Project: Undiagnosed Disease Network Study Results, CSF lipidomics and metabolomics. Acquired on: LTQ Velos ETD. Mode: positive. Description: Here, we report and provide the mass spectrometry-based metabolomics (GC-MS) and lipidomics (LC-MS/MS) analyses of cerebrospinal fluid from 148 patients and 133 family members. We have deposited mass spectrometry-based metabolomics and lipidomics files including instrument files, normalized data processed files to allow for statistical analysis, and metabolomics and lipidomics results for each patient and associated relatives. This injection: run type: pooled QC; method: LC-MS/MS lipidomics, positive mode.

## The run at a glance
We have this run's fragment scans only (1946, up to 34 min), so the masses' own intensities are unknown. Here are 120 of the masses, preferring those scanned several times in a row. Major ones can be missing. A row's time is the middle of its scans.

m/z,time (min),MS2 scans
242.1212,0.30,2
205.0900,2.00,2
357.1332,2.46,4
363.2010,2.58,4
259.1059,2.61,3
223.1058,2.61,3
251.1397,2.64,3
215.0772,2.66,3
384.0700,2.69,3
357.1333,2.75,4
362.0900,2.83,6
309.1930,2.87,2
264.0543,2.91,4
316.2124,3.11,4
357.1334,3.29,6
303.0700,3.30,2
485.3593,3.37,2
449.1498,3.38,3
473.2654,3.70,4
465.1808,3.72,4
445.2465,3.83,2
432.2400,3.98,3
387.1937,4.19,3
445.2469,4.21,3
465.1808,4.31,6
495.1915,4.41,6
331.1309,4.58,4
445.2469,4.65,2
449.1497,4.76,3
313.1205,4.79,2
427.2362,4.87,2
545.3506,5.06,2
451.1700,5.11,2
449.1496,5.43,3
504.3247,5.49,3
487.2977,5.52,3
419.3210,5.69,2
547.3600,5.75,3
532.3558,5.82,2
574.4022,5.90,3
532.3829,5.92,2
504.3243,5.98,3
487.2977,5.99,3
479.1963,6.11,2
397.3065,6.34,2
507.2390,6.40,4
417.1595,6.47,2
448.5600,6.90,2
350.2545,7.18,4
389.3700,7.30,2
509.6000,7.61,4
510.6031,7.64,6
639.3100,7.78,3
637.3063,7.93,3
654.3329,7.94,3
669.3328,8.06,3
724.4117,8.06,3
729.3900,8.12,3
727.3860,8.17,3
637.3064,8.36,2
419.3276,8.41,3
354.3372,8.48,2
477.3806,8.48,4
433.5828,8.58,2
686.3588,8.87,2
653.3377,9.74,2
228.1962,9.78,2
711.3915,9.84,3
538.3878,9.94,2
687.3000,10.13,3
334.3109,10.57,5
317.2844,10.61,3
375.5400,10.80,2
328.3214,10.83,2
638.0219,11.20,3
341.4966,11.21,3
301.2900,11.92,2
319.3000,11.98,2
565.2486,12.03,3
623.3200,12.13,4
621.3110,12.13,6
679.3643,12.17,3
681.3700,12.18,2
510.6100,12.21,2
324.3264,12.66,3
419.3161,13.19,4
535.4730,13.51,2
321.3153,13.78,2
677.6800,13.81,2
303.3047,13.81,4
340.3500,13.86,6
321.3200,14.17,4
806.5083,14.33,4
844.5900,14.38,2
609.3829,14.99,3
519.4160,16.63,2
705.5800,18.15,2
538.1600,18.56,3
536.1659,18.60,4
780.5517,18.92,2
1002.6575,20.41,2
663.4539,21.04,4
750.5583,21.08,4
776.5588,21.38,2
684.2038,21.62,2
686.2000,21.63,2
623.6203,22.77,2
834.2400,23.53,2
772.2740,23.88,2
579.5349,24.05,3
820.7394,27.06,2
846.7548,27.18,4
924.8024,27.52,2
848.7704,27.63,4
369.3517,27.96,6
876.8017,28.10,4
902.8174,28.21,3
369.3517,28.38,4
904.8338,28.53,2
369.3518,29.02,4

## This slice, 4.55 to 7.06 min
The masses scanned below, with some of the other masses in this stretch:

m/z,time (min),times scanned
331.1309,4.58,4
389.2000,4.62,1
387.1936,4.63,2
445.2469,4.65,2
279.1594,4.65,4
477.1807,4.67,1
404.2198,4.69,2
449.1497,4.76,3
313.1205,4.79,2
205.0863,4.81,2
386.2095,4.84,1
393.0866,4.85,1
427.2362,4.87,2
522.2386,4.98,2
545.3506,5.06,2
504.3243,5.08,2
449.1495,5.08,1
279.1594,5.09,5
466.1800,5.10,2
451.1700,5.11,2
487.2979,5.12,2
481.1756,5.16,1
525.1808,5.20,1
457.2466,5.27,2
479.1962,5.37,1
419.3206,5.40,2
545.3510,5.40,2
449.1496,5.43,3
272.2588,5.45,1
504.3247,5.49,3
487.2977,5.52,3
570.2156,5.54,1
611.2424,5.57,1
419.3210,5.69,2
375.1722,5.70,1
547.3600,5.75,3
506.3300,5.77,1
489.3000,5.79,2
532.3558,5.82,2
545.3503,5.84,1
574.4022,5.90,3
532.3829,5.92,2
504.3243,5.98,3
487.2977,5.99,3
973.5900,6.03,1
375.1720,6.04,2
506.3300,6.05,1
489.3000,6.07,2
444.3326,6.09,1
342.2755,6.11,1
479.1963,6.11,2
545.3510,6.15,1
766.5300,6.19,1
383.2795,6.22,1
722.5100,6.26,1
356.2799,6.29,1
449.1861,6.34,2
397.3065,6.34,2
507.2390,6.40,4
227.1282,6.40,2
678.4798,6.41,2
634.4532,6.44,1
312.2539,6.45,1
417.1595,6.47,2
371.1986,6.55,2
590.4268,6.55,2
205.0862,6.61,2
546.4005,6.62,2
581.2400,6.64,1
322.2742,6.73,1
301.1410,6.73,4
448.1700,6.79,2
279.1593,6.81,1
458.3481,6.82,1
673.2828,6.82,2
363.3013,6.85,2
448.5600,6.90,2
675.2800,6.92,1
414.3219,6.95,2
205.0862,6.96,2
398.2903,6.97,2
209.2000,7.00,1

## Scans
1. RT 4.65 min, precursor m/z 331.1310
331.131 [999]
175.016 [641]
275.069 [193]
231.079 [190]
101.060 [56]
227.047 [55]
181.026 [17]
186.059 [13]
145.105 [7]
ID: Tentative composition C15H24O6P+.
Assigned peaks: 101.060 C5H9O2+; 175.016 C6H8O4P+; 227.047 C10H12O4P+; 231.079 C10H16O4P+; 275.069 C11H16O6P+ (loss of C4H8); 331.131 C15H24O6P+ (precursor)
Structure candidates for C15H23O6P [M+H]+, most likely first: CCCCOP(=O)(OCC1(CO)COC1)Oc1ccccc1 (in silico) (15%); other (85%)

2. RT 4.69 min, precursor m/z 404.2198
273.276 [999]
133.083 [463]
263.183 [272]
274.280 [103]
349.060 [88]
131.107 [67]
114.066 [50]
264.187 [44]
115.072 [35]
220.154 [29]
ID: Tentative composition C22H26N7O+. A better scan would help confirm this.

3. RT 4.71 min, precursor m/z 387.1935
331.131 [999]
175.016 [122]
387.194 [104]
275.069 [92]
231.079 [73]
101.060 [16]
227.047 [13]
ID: Losses from the precursor: C4H8 to 331.131. Formula candidates: C19H32O6P+ 0.57; C24H28NaO3+ 0.09. Top candidate: [M+H]+ of C19H31O6P. Under C19H32O6P+: assigned product ions: 331.131 C15H24O6P+, 275.069 C11H16O6P+, 231.079 C10H16O4P+, 175.016 C6H8O4P+. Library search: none.

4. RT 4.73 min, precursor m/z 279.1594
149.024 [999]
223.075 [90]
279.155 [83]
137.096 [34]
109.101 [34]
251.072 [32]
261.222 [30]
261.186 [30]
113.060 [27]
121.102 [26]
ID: C16H23O4+; most likely C16H22O4 as [M+H]+. No structure assigned. Class: Benzene and substituted derivatives.
Assigned peaks: 149.024 C8H5O3+

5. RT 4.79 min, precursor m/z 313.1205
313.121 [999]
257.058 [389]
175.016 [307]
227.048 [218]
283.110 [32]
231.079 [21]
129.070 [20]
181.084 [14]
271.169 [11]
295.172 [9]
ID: Losses from the precursor: C4H8 to 257.058. Formula candidates: C15H22O5P+ 0.63; C20H18NaO2+ 0.12; C16H22ClO4+ 0.10. Top candidate: [M+H]+ of C15H21O5P. Under C15H22O5P+: peaks explained: 283.110 C14H20O4P+, 257.058 C11H14O5P+, 231.079 C10H16O4P+, 227.048 C10H12O4P+, 175.016 C6H8O4P+, 129.070 C10H9+. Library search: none.

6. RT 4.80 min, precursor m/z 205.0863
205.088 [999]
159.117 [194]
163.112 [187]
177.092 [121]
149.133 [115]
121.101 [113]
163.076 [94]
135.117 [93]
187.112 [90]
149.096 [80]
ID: Tentative composition C12H13O3+. A better scan would help confirm this.

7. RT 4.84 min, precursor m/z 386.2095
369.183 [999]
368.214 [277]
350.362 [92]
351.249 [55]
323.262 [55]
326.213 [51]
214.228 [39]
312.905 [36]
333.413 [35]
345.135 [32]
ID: Losses from the precursor: NH3 to 369.183. Formula candidates: C18H32N3O4S+ 0.32. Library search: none.

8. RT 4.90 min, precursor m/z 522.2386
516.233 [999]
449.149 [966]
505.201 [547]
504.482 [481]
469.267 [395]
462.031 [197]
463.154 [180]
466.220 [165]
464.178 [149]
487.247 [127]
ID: Tentative composition C32H32N3O4+. A better scan would help confirm this.

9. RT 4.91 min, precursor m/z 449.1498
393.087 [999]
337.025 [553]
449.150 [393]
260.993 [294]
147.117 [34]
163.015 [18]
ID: Losses from the precursor: C4H8 to 393.087. Formula candidates: C19H31O8P2+ 0.31. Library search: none.

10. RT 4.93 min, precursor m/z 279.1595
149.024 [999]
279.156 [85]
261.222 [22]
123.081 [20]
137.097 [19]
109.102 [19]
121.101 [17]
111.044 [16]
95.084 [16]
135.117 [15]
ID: Tentatively Dibutyl phthalate, CCCCOC(=O)c1ccccc1C(=O)OCCCC or a related isomer (C16H22O4, [M+H]+). Class: Benzene and substituted derivatives.
Assigned peaks: 149.024 C8H5O3+; 279.156 C16H23O4+ (precursor)

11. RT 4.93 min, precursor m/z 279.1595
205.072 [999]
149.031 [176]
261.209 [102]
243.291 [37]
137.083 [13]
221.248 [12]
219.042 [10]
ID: Ion formula C16H23O4+; adduct and structure open. A better scan would help confirm this. Some main peaks are unassigned, so the spectrum may be mixed.

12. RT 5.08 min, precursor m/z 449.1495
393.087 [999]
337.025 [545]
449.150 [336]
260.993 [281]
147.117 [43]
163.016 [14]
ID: Losses from the precursor: C4H8 to 393.087. Formula candidates: C19H31O8P2+ 0.42; C24H27NaO5P+ 0.10. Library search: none.

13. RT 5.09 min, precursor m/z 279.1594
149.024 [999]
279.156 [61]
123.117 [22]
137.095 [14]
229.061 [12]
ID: Tentatively Dibutyl phthalate, CCCCOC(=O)c1ccccc1C(=O)OCCCC or a related isomer (C16H22O4, [M+H]+). Class: Benzene and substituted derivatives.
Assigned peaks: 149.024 C8H5O3+; 279.156 C16H23O4+ (precursor)

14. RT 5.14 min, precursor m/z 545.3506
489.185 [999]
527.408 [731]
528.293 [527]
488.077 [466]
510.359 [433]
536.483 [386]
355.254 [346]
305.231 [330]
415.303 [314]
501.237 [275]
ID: Tentative composition C31H50N2O4P+. Another ion of the same compound would help confirm this. Some main peaks are unassigned, so the spectrum may be mixed.

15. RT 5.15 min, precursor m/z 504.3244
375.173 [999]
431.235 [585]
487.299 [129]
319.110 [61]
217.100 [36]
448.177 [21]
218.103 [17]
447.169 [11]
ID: Tentative composition C29H47NO4P+.
Assigned peaks: 319.110 C17H20O4P+; 375.173 C21H28O4P+; 431.235 C25H36O4P+ (loss of C4H11N); 487.299 C29H44O4P+ (loss of NH3)
Structure candidates for C29H43O4P [M+NH4]+, most likely first: CC(C)(C)c1cc2c(c(C(C)(C)C)c1)OP(=O)(O)Oc1c(cc(C(C)(C)C)cc1C(C)(C)C)C2 (47%); other (53%)

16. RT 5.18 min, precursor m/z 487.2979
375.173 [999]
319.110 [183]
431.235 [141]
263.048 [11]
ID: [M+H]+ of C29H43O4P; best candidate, uncertain: CC(C)(C)c1cc2c(c(C(C)(C)C)c1)OP(=O)(O)Oc1c(cc(C(C)(C)C)cc1C(C)(C)C)C2. Class: Organic phosphoric acids and derivatives.
Assigned peaks: 319.110 C17H20O4P+; 375.173 C21H28O4P+; 431.235 C25H36O4P+ (loss of C4H8)
Structure candidates for C29H43O4P [M+H]+, most likely first: CC(C)(C)c1cc2c(c(C(C)(C)C)c1)OP(=O)(O)Oc1c(cc(C(C)(C)C)cc1C(C)(C)C)C2 (54%); CC(C)(C)c1ccc2c(C(C)(C)C)c1Cc1c(C(C)(C)C)ccc(c1C(C)(C)C)OP(=O)(O)O2 (4%); COP1(=O)Oc2c(cc(C(C)(C)C)cc2C(C)(C)C)-c2cc(C(C)(C)C)cc(C(C)(C)C)c2O1 (4%); CC(C)(C)c1cc2c(c(C(C)(C)C)c1)Cc1c(cc(C(C)(C)C)cc1C(C)(C)C)OP(=O)(O)O2 (4%); other (34%)

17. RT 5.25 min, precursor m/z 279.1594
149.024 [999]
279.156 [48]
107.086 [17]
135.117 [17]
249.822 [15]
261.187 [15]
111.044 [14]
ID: Tentatively Dibutyl phthalate, CCCCOC(=O)c1ccccc1C(=O)OCCCC or a related isomer (C16H22O4, [M+H]+). Class: Benzene and substituted derivatives.
Assigned peaks: 149.024 C8H5O3+

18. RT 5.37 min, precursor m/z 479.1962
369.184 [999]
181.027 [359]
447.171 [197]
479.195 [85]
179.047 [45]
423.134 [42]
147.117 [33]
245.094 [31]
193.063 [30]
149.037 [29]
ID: Losses from the precursor: CH4O to 447.171. Formula candidates: C21H37O8P2+ 0.38; C26H33NaO5P+ 0.08. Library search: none.

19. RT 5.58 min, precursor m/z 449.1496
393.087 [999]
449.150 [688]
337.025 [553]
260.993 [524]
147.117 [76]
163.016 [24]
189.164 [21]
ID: Losses from the precursor: C4H8 to 393.087. Fragments with one fitting formula: 147.117 C11H15+. Formula candidates: C19H31O8P2+ 0.42; C24H27NaO5P+ 0.10. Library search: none.

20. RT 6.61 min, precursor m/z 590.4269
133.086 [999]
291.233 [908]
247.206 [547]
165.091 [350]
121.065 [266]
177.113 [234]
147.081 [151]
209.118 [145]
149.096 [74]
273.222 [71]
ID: Tentatively CCCCCCCCCc1ccc(OCCOCCOCCOCCOCCOCCOCCOCCO)cc1 or a related isomer (C31H56O9, [M+NH4]+).
Assigned peaks: 121.065 C8H9O+; 147.081 C10H11O+; 149.096 C10H13O+; 165.091 C10H13O2+; 209.118 C12H17O3+; 247.206 C17H27O+; 273.222 C19H29O+; 291.233 C19H31O2+
Structure candidates for C31H56O9 [M+NH4]+, most likely first: CCCCCCCCCc1ccc(OCCOCCOCCOCCOCCOCCOCCOCCO)cc1 (32%); CCCCCCC(C)(C)c1ccc(OCCOCCOCCOCCOCCOCCOCCOCCO)cc1 (6%); CCC(C)CCC(CC)c1ccc(OCCOCCOCCOCCOCCOCCOCCOCCO)cc1 (4%); CCCCC(CCCC)c1ccc(OCCOCCOCCOCCOCCOCCOCCOCCO)cc1 (4%); CCCCCC(C)(CC)c1ccc(OCCOCCOCCOCCOCCOCCOCCOCCO)cc1 (3%); other (51%)

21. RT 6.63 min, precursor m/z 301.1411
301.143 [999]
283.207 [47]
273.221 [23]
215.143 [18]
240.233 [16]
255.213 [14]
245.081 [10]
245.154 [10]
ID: Ion formula C16H22NaO4+; adduct and structure open. Another ion of the same compound would help confirm this.

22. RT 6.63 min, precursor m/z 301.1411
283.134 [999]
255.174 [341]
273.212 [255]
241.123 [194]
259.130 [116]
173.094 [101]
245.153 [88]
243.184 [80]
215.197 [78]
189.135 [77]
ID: Tentative composition C16H22NaO4+.

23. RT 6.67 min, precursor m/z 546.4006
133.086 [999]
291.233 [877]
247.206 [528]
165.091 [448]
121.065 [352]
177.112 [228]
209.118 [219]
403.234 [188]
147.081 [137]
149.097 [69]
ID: Tentatively CCCCCCCCCc1ccc(OCCOCCOCCOCCOCCOCCOCCO)cc1 or a related isomer (C29H52O8, [M+NH4]+).
Assigned peaks: 121.065 C8H9O+; 147.081 C10H11O+; 149.097 C10H13O+; 165.091 C10H13O2+; 209.118 C12H17O3+; 247.206 C17H27O+; 291.233 C19H31O2+; 403.234 C20H35O8+
Structure candidates for C29H52O8 [M+NH4]+, most likely first: CCCCCCCCCc1ccc(OCCOCCOCCOCCOCCOCCOCCO)cc1 (21%); CCCCCCC(C)(C)c1ccc(OCCOCCOCCOCCOCCOCCOCCO)cc1 (17%); other (62%)

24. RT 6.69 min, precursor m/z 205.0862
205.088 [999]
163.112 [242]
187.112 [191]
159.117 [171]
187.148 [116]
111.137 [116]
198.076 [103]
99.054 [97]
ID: Tentative composition C12H13O3+. A better scan would help confirm this.

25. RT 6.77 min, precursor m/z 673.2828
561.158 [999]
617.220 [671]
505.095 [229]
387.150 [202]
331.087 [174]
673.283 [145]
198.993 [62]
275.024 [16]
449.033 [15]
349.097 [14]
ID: Losses from the precursor: C4H8 to 617.220. Formula candidates: C33H46NaO13+ 0.53. Top candidate: [M+Na]+ of C33H46O13. Under C33H46NaO13+: assigned ions: 617.220 C29H38NaO13+, 561.158 C25H30NaO13+, 505.095 C21H22NaO13+, 387.150 C14H27O12+, 331.087 C10H19O12+. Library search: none.

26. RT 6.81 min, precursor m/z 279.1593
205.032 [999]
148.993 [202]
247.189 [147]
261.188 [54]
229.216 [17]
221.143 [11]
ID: Ion formula C16H23O4+; adduct and structure open. A better scan would help confirm this. Some main peaks are unassigned, so the spectrum may be mixed.

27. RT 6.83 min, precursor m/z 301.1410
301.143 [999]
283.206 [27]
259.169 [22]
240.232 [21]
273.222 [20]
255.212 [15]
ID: Ion formula C16H22NaO4+; adduct and structure open. Another ion of the same compound would help confirm this.

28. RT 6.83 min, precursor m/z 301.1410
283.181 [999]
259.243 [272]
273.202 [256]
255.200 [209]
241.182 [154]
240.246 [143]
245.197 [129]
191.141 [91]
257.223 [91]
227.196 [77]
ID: Ion formula C16H22NaO4+; adduct and structure open. Another ion of the same compound would help confirm this.

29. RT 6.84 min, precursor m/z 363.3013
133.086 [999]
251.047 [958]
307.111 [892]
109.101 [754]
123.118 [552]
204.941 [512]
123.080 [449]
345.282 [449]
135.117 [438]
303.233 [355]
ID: Fragments with one fitting formula: 135.117 C10H15+, 133.086 C6H13O3+, 123.118 C9H15+, 109.101 C8H13+. Often a marker: 133.086 (polyethylene glycol unit); isomers are possible. No confident formula. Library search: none.

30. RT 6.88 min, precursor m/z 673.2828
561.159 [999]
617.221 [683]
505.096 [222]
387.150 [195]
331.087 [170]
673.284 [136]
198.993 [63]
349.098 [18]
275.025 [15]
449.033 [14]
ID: Losses from the precursor: C4H8 to 617.221. Formula candidates: C33H46NaO13+ 0.60. Top candidate: [M+Na]+ of C33H46O13. Under C33H46NaO13+: assigned ions: 617.221 C29H38NaO13+, 561.159 C25H30NaO13+, 505.096 C21H22NaO13+, 387.150 C14H27O12+, 331.087 C10H19O12+. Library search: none.

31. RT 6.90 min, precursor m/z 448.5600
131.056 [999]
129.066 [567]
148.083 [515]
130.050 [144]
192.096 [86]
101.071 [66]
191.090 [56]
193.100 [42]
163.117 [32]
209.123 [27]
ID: Fragments with one fitting formula: 130.050 C5H8NO3+, 129.066 C5H9N2O2+, 101.071 C4H9N2O+. No confident formula. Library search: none.

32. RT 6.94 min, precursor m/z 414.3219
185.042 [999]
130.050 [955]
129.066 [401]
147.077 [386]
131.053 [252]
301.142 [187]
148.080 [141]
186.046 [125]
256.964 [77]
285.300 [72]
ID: Tentative composition C23H44NO5+.

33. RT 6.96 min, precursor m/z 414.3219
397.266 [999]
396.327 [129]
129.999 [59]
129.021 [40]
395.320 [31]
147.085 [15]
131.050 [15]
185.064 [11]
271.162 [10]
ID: Tentative composition C23H44NO5+. A better scan would help confirm this. Some main peaks are unassigned, so the spectrum may be mixed.

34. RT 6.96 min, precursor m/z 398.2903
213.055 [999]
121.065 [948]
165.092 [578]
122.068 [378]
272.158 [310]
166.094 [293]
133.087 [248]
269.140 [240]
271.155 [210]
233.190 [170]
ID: Ion formula C22H40NO5+; adduct and structure open. A better scan would help confirm this.

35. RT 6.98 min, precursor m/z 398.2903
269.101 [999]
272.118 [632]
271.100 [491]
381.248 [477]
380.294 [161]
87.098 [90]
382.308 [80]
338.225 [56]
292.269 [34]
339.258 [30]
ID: Ion formula C22H40NO5+; adduct and structure open. A better scan would help confirm this. Some main peaks are unassigned, so the spectrum may be mixed.

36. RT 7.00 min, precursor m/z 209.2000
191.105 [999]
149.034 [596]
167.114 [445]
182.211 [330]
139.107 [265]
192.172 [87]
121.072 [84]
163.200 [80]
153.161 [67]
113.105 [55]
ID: Likely siloxane background ion. A better scan would help confirm this.

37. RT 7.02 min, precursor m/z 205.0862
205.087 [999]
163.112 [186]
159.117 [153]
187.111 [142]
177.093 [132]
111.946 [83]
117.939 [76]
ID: Tentative composition C12H13O3+. A better scan would help confirm this.

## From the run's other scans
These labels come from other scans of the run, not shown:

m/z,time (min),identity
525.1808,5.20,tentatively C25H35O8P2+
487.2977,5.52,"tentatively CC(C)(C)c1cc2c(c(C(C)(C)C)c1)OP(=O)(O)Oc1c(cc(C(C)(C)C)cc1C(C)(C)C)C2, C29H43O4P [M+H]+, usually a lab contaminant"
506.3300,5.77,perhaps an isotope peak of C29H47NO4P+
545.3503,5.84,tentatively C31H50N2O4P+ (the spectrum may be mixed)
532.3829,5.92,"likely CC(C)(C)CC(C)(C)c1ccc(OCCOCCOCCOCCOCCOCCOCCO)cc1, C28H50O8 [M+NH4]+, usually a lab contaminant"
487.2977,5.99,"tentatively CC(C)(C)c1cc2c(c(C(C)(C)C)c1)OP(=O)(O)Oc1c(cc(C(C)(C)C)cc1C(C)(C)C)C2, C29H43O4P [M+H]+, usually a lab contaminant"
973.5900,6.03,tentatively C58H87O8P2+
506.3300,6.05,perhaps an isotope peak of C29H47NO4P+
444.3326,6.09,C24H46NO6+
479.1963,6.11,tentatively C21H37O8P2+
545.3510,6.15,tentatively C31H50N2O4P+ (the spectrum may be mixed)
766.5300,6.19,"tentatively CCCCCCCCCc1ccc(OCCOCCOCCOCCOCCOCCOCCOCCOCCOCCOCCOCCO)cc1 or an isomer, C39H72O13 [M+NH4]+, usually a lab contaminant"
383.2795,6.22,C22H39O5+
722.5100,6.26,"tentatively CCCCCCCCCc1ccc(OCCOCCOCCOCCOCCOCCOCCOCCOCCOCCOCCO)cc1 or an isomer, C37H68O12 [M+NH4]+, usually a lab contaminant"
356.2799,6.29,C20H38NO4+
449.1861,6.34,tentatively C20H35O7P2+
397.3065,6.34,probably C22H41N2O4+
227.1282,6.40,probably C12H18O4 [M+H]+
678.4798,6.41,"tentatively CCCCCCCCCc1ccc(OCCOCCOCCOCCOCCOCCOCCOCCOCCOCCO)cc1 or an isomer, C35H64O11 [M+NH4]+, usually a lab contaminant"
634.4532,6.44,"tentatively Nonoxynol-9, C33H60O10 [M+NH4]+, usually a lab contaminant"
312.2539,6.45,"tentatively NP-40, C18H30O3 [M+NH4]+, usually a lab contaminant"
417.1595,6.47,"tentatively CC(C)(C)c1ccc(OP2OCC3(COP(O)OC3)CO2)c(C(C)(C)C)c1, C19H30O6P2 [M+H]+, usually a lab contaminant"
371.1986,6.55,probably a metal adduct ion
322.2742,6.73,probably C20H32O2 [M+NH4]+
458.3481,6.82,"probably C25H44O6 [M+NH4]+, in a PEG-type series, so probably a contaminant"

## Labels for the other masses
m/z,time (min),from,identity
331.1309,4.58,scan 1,tentatively C15H24O6P+
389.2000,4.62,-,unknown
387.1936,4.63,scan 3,unknown
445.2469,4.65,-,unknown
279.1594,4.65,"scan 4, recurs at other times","probably C16H22O4 [M+H]+ (perhaps background, or a peak's tail)"
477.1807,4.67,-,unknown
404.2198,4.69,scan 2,tentatively C22H26N7O+
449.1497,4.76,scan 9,unknown
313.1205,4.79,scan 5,unknown
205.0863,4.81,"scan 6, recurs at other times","tentatively C12H13O3+ (perhaps background, or a peak's tail)"
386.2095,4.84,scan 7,unknown
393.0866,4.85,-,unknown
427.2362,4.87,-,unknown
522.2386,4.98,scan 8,tentatively C32H32N3O4+
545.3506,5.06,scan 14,tentatively C31H50N2O4P+ (the spectrum may be mixed)
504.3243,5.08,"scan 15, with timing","probably [M+NH4]+ of the molecule that gives 487.2979 (C29H43O4P), usually a lab contaminant"
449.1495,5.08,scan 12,unknown
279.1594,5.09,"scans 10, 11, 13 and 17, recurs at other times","tentatively Dibutyl phthalate or an isomer, C16H22O4 [M+H]+, usually a lab contaminant (perhaps background, or a peak's tail)"
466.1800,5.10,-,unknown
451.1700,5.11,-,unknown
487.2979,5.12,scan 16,"tentatively CC(C)(C)c1cc2c(c(C(C)(C)C)c1)OP(=O)(O)Oc1c(cc(C(C)(C)C)cc1C(C)(C)C)C2, C29H43O4P [M+H]+, usually a lab contaminant"
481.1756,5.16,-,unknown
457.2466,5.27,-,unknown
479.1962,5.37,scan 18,unknown
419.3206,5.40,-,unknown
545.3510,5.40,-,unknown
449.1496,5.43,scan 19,unknown
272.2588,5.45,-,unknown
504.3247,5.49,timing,"probably [M+NH4]+ of the molecule that gives 487.2977 (C29H43O4P), usually a lab contaminant"
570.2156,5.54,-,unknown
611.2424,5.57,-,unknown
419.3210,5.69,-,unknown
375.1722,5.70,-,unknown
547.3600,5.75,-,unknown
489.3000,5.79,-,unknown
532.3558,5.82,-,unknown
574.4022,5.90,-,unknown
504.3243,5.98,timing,"probably [M+NH4]+ of the molecule that gives 487.2977 (C29H43O4P), usually a lab contaminant"
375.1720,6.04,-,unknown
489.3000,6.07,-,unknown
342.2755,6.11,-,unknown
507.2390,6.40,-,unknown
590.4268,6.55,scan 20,"tentatively CCCCCCCCCc1ccc(OCCOCCOCCOCCOCCOCCOCCOCCO)cc1 or an isomer, C31H56O9 [M+NH4]+, usually a lab contaminant"
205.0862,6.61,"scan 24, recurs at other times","tentatively C12H13O3+ (perhaps background, or a peak's tail)"
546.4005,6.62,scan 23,"tentatively CCCCCCCCCc1ccc(OCCOCCOCCOCCOCCOCCOCCO)cc1 or an isomer, C29H52O8 [M+NH4]+, usually a lab contaminant"
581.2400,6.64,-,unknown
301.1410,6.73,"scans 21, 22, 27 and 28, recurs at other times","probably C16H22NaO4+ (perhaps background, or a peak's tail)"
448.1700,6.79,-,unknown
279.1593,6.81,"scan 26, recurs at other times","probably C16H23O4+ (the spectrum may be mixed) (perhaps background, or a peak's tail)"
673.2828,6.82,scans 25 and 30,unknown
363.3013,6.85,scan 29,unknown
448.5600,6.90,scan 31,unknown
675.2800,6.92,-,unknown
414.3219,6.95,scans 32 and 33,"tentatively C23H44NO5+, in a PEG-type series, so probably a contaminant"
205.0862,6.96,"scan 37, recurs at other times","tentatively C12H13O3+ (perhaps background, or a peak's tail)"
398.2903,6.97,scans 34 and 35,probably C22H40NO5+
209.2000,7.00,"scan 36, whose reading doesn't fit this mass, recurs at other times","unknown (perhaps background, or a peak's tail)"

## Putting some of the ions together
- At 5.12 min, 2 masses probably come from one molecule, tentatively CC(C)(C)c1cc2c(c(C(C)(C)C)c1)OP(=O)(O)Oc1c(cc(C(C)(C)C)cc1C(C)(C)C)C2 (C29H43O4P), usually a lab contaminant: 487.2979 [M+H]+ and 504.3243 [M+NH4]+.
- At 5.52 min, 2 masses probably come from one molecule, tentatively CC(C)(C)c1cc2c(c(C(C)(C)C)c1)OP(=O)(O)Oc1c(cc(C(C)(C)C)cc1C(C)(C)C)C2 (C29H43O4P), usually a lab contaminant: 487.2977 [M+H]+ and 504.3247 [M+NH4]+.
- At 5.99 min, 2 masses probably come from one molecule, tentatively CC(C)(C)c1cc2c(c(C(C)(C)C)c1)OP(=O)(O)Oc1c(cc(C(C)(C)C)cc1C(C)(C)C)C2 (C29H43O4P), usually a lab contaminant: 487.2977 [M+H]+ and 504.3243 [M+NH4]+.